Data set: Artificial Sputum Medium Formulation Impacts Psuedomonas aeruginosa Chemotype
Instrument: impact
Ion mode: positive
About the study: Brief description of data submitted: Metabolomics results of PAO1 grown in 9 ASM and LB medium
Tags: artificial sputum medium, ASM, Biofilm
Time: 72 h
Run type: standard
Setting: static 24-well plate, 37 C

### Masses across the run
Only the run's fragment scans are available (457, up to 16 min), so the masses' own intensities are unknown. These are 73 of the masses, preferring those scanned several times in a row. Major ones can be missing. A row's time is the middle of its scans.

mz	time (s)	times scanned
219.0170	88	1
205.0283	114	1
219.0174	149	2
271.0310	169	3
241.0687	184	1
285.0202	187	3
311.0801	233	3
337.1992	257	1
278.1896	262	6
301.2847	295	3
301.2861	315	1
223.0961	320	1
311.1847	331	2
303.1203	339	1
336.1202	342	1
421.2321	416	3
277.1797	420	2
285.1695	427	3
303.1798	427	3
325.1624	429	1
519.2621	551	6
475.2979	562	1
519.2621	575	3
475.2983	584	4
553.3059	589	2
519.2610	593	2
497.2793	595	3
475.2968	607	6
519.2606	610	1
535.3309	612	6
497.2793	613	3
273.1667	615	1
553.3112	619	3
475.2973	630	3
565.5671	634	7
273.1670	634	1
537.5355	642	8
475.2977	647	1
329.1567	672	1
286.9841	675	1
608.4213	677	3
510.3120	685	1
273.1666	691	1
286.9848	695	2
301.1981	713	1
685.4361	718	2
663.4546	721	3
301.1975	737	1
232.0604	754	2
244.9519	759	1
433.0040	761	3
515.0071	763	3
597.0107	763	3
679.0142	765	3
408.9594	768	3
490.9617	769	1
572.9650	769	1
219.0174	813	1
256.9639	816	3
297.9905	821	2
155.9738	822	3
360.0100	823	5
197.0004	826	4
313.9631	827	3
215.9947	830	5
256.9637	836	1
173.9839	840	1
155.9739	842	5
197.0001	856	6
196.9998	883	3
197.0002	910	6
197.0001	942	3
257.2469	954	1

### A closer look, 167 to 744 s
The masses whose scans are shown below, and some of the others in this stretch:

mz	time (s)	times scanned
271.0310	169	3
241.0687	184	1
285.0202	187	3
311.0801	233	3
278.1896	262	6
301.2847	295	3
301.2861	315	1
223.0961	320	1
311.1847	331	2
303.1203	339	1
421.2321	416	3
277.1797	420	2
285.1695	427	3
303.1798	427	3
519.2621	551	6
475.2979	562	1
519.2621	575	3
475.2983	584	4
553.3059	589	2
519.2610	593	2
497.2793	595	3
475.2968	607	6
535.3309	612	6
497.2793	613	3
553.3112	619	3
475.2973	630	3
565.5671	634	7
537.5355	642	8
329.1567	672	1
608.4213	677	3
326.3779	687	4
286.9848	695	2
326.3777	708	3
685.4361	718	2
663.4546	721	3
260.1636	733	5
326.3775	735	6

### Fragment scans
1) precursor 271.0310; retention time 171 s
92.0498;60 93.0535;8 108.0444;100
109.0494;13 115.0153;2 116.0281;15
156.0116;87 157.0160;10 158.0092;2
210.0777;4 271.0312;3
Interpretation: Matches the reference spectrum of sulfamethizole. Formula C9H10N4O2S2, ion [M+H]+, structure Cc1nnc(NS(=O)(=O)c2ccc(N)cc2)s1.
Peaks: 92.0498 C6H6N+ | 108.0444 C6H6NO+ | 116.0281 C3H6N3S+ | 156.0116 C6H6NO2S+ | 271.0312 C9H11N4O2S2+ precursor

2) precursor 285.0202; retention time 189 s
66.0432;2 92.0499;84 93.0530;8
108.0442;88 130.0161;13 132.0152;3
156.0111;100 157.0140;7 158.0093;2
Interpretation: Level 2: Sulfachloropyridazine | C10H9ClN4O2S | [M+H]+ | Nc1ccc(S(=O)(=O)Nc2ccc(Cl)nn2)cc1. Class: Benzenoids / Benzene and substituted derivatives.
Peaks: 92.0499 C6H6N+ | 108.0442 C6H6NO+ | 130.0161 C4H5ClN3+ | 156.0111 C6H6NO2S+

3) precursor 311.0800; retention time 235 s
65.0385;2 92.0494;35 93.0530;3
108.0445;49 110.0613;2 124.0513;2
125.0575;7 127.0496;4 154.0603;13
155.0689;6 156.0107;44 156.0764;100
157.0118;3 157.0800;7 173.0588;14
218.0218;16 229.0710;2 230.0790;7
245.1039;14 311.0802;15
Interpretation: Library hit: Sulfadimethoxine; C12H14N4O4S; [M+H]+; c1(S(=O)(=O)Nc2cc(OC)nc(OC)n2)ccc(N)cc1. Alternative with the same formula: Sulfadoxine (COc1ncnc(NS(=O)(=O)c2ccc(N)cc2)c1OC). Class: Benzenoids > Benzene and substituted derivatives.
Peaks: 65.0385 C5H5+ | 92.0494 C6H6N+ | 108.0445 C6H6NO+ | 127.0496 C5H7N2O2+ | 154.0603 C6H8N3O2+ | 156.0107 C6H6NO2S+ | 156.0764 C6H10N3O2+ | 218.0218 C6H8N3O4S+ | 245.1039 C12H13N4O2+ | 311.0802 C12H15N4O4S+ precursor

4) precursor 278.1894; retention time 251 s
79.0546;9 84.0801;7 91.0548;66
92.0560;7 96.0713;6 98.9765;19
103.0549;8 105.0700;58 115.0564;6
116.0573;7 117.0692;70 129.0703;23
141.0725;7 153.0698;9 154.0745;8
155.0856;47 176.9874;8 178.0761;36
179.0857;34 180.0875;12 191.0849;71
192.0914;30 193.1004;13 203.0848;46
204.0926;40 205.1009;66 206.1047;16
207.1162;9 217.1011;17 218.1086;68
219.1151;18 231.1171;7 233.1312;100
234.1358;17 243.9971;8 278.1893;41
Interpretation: Level 2: Amitriptyline | C20H23N | [M+H]+ | CN(C)CCC=C1c2ccccc2CCc2ccccc21 Stereochemistry is not determined. (Dibenzocycloheptenes).
Peaks: 84.0801 C5H10N+ | 91.0548 C7H7+ benzyl/tropylium | 103.0549 C8H7+ | 105.0700 C8H9+ | 117.0692 C9H9+ | 129.0703 C10H9+ | 153.0698 C12H9+ | 155.0856 C12H11+ | 179.0857 C14H11+ | 191.0849 C15H11+ | 193.1004 C15H13+ | 205.1009 C16H13+ | 207.1162 C16H15+ | 233.1312 C18H17+ | 278.1893 C20H24N+ precursor

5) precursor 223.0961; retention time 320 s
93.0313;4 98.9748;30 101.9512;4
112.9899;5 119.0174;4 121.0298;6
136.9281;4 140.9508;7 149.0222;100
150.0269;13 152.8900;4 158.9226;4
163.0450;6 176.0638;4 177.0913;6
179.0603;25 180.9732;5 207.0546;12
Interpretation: C12H15O4+; most likely C12H14O4 as [M+H]+. No structure assigned. Confidence 0.91. Class: Benzene and substituted derivatives.
Candidates for C12H14O4 [M+H]+, with the chance of each: 0.26 Diethyl phthalate, CCOC(=O)c1ccccc1C(=O)OCC | 0.25 Monobutyl phthalate, CCCCOC(=O)c1ccccc1C(=O)O | 0.49 none of these
Peaks: 149.0222 C8H5O3+ | 177.0913 C11H13O2+

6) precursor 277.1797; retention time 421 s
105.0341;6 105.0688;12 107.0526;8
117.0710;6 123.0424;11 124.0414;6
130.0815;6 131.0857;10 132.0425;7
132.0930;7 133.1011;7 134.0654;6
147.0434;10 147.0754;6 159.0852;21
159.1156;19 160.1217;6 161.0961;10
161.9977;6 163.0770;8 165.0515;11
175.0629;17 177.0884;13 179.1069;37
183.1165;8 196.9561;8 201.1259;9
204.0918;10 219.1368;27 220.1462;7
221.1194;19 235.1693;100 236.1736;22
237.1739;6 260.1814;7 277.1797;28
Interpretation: Composition C17H25O3+; not identified further. Confidence 0.93.
Peaks: 105.0341 C7H5O+ | 105.0688 C8H9+ | 131.0857 C10H11+ | 133.1011 C10H13+ | 147.0434 C9H7O2+ | 159.1156 C12H15+ | 161.0961 C11H13O+ | 179.1069 C11H15O2+ | 183.1165 C14H15+ | 201.1259 C14H17O+ | 219.1368 C14H19O2+ | 235.1693 C15H23O2+ | 277.1797 C17H25O3+ precursor

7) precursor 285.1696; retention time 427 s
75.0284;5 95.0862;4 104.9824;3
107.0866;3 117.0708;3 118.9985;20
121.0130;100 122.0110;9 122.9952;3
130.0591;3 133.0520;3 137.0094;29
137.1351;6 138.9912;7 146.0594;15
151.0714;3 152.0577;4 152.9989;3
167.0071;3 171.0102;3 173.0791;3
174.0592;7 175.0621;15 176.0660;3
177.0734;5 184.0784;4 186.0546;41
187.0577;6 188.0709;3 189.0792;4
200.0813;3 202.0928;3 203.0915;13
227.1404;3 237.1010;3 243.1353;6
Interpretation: Likely metal adduct ion. Confidence 0.51.

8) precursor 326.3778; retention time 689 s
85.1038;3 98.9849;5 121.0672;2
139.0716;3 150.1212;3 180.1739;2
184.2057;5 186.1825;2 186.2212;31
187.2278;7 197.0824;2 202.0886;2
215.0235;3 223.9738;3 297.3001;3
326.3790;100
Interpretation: C22H48N+; most likely C22H48N as [M]+. No structure assigned. Confidence 0.76. Class: Organonitrogen compounds.
Peaks: 184.2057 C12H26N+ | 186.2212 C12H28N+ | 326.3790 C22H48N+ precursor

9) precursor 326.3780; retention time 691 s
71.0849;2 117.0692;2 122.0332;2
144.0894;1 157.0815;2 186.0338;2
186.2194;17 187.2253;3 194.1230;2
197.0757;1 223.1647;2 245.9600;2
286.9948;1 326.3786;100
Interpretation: Composition C22H48N+; not identified further. A better scan would help confirm this.

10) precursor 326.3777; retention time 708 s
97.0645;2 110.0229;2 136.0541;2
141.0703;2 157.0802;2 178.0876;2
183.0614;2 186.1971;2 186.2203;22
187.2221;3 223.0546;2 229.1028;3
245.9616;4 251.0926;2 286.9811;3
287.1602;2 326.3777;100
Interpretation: [M]+ of C22H48N; a weak lead is Didecyl-dimethylammonium, CCCCCCCCCC[N+](C)(C)CCCCCCCCCC or something close to it. A better scan would help confirm this. Confidence 0.54.
Candidates for C22H48N [M]+, with the chance of each: 0.30 Didecyl-dimethylammonium, CCCCCCCCCC[N+](C)(C)CCCCCCCCCC | 0.70 none of these
Peaks: 186.2203 C12H28N+ | 326.3777 C22H48N+ precursor

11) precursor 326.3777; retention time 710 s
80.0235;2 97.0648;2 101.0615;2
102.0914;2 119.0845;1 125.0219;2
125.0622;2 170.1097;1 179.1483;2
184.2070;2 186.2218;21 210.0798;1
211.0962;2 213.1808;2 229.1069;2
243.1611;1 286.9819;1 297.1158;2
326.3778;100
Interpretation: [M]+ of C22H48N; a weak lead is Didecyl-dimethylammonium, CCCCCCCCCC[N+](C)(C)CCCCCCCCCC or something close to it. Confidence 0.57.
Candidates for C22H48N [M]+, with the chance of each: 0.33 Didecyl-dimethylammonium, CCCCCCCCCC[N+](C)(C)CCCCCCCCCC | 0.67 none of these
Peaks: 184.2070 C12H26N+ | 186.2218 C12H28N+ | 326.3778 C22H48N+ precursor

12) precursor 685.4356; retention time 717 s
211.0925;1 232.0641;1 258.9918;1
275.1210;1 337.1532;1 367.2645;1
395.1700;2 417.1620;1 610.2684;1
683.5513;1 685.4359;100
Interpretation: Composition C42H63NaO4P+; not identified further. This ion alone may not settle the call.

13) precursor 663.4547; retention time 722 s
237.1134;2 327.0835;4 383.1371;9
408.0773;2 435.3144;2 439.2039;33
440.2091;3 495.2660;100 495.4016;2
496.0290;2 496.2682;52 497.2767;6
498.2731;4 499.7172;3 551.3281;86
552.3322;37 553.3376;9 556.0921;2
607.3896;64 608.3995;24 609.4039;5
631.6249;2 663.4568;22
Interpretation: Putatively Tris(2,4-di-tert-butylphenyl)phosphate (C42H63O4P, [M+H]+): CC(C)(C)c1ccc(OP(=O)(Oc2ccc(C(C)(C)C)cc2C(C)(C)C)Oc2ccc(C(C)(C)C)cc2C(C)(C)C)c(C(C)(C)C)c1.
Peaks: 383.1371 C22H24O4P+ | 439.2039 C26H32O4P+ | 495.2660 C30H40O4P+ | 497.2767 C30H42O4P+ | 551.3281 C34H48O4P+ | 607.3896 C38H56O4P+ | 663.4568 C42H64O4P+ precursor

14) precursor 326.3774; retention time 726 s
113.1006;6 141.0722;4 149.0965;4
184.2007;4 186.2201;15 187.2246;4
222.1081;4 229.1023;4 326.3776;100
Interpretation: [M]+ of C22H48N; a weak lead is Didecyl-dimethylammonium, CCCCCCCCCC[N+](C)(C)CCCCCCCCCC or something close to it.

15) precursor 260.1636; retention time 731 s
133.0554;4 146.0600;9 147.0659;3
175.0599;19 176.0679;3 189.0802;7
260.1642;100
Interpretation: C16H22NO2+; most likely C16H21NO2 as [M+H]+. No structure assigned.

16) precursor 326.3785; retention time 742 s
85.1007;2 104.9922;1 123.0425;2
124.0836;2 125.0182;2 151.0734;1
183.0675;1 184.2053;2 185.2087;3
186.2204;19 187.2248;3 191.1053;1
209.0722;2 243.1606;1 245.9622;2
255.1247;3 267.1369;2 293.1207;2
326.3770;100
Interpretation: [M]+ of C22H48N; a weak lead is Didecyl-dimethylammonium, CCCCCCCCCC[N+](C)(C)CCCCCCCCCC or something close to it. Confidence 0.57. Class: Organonitrogen compounds.
Candidates for C22H48N [M]+, with the chance of each: 0.33 Didecyl-dimethylammonium, CCCCCCCCCC[N+](C)(C)CCCCCCCCCC | 0.67 none of these
Peaks: 85.1007 C6H13+ | 184.2053 C12H26N+ | 186.2204 C12H28N+ | 326.3770 C22H48N+ precursor

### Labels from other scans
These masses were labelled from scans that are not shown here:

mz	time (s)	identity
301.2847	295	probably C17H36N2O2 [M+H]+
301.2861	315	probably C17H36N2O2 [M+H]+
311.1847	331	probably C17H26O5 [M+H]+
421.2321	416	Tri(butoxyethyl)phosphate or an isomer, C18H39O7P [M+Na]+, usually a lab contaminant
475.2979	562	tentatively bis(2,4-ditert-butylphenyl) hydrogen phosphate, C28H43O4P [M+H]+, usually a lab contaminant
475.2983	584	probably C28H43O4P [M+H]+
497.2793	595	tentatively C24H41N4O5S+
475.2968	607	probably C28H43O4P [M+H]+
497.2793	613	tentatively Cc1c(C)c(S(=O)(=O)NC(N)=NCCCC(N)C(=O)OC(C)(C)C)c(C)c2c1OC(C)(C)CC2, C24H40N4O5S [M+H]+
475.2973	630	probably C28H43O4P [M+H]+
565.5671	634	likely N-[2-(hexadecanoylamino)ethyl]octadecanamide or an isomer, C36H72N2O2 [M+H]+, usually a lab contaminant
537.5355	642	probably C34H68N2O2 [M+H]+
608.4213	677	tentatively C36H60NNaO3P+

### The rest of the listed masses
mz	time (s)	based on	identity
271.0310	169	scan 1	putatively sulfamethizole, C9H10N4O2S2 [M+H]+, often an added standard
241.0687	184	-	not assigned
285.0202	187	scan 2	putatively Sulfachloropyridazine, C10H9ClN4O2S [M+H]+, often an added standard
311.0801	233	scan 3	putatively Sulfadimethoxine or an isomer, C12H14N4O4S [M+H]+, often an added standard
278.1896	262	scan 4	putatively Amitriptyline, C20H23N [M+H]+
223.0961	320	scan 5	probably C12H14O4 [M+H]+
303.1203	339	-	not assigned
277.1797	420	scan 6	C17H25O3+
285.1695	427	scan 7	probably a metal adduct ion
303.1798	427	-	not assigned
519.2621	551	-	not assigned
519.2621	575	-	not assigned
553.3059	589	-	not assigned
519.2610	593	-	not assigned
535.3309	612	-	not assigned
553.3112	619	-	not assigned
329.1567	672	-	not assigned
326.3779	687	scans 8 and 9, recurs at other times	probably C22H48N [M]+ (perhaps background, or a peak's tail)
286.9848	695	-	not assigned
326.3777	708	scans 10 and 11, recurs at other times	tentatively Didecyl-dimethylammonium or an isomer, C22H48N [M]+, usually a lab contaminant (perhaps background, or a peak's tail)
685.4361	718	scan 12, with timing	probably [M+Na]+ of the molecule that gives 663.4546 (putatively Tris(2,4-di-tert-butylphenyl)phosphate), usually a lab contaminant
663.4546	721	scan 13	putatively Tris(2,4-di-tert-butylphenyl)phosphate, C42H63O4P [M+H]+, usually a lab contaminant
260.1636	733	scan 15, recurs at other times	probably C16H21NO2 [M+H]+ (perhaps background, or a peak's tail)
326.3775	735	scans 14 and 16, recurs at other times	tentatively Didecyl-dimethylammonium or an isomer, C22H48N [M]+, usually a lab contaminant (perhaps background, or a peak's tail)

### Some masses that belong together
- At 721 s, 2 masses probably come from one molecule, putatively Tris(2,4-di-tert-butylphenyl)phosphate (C42H63O4P), usually a lab contaminant: 663.4546 [M+H]+ and 685.4361 [M+Na]+.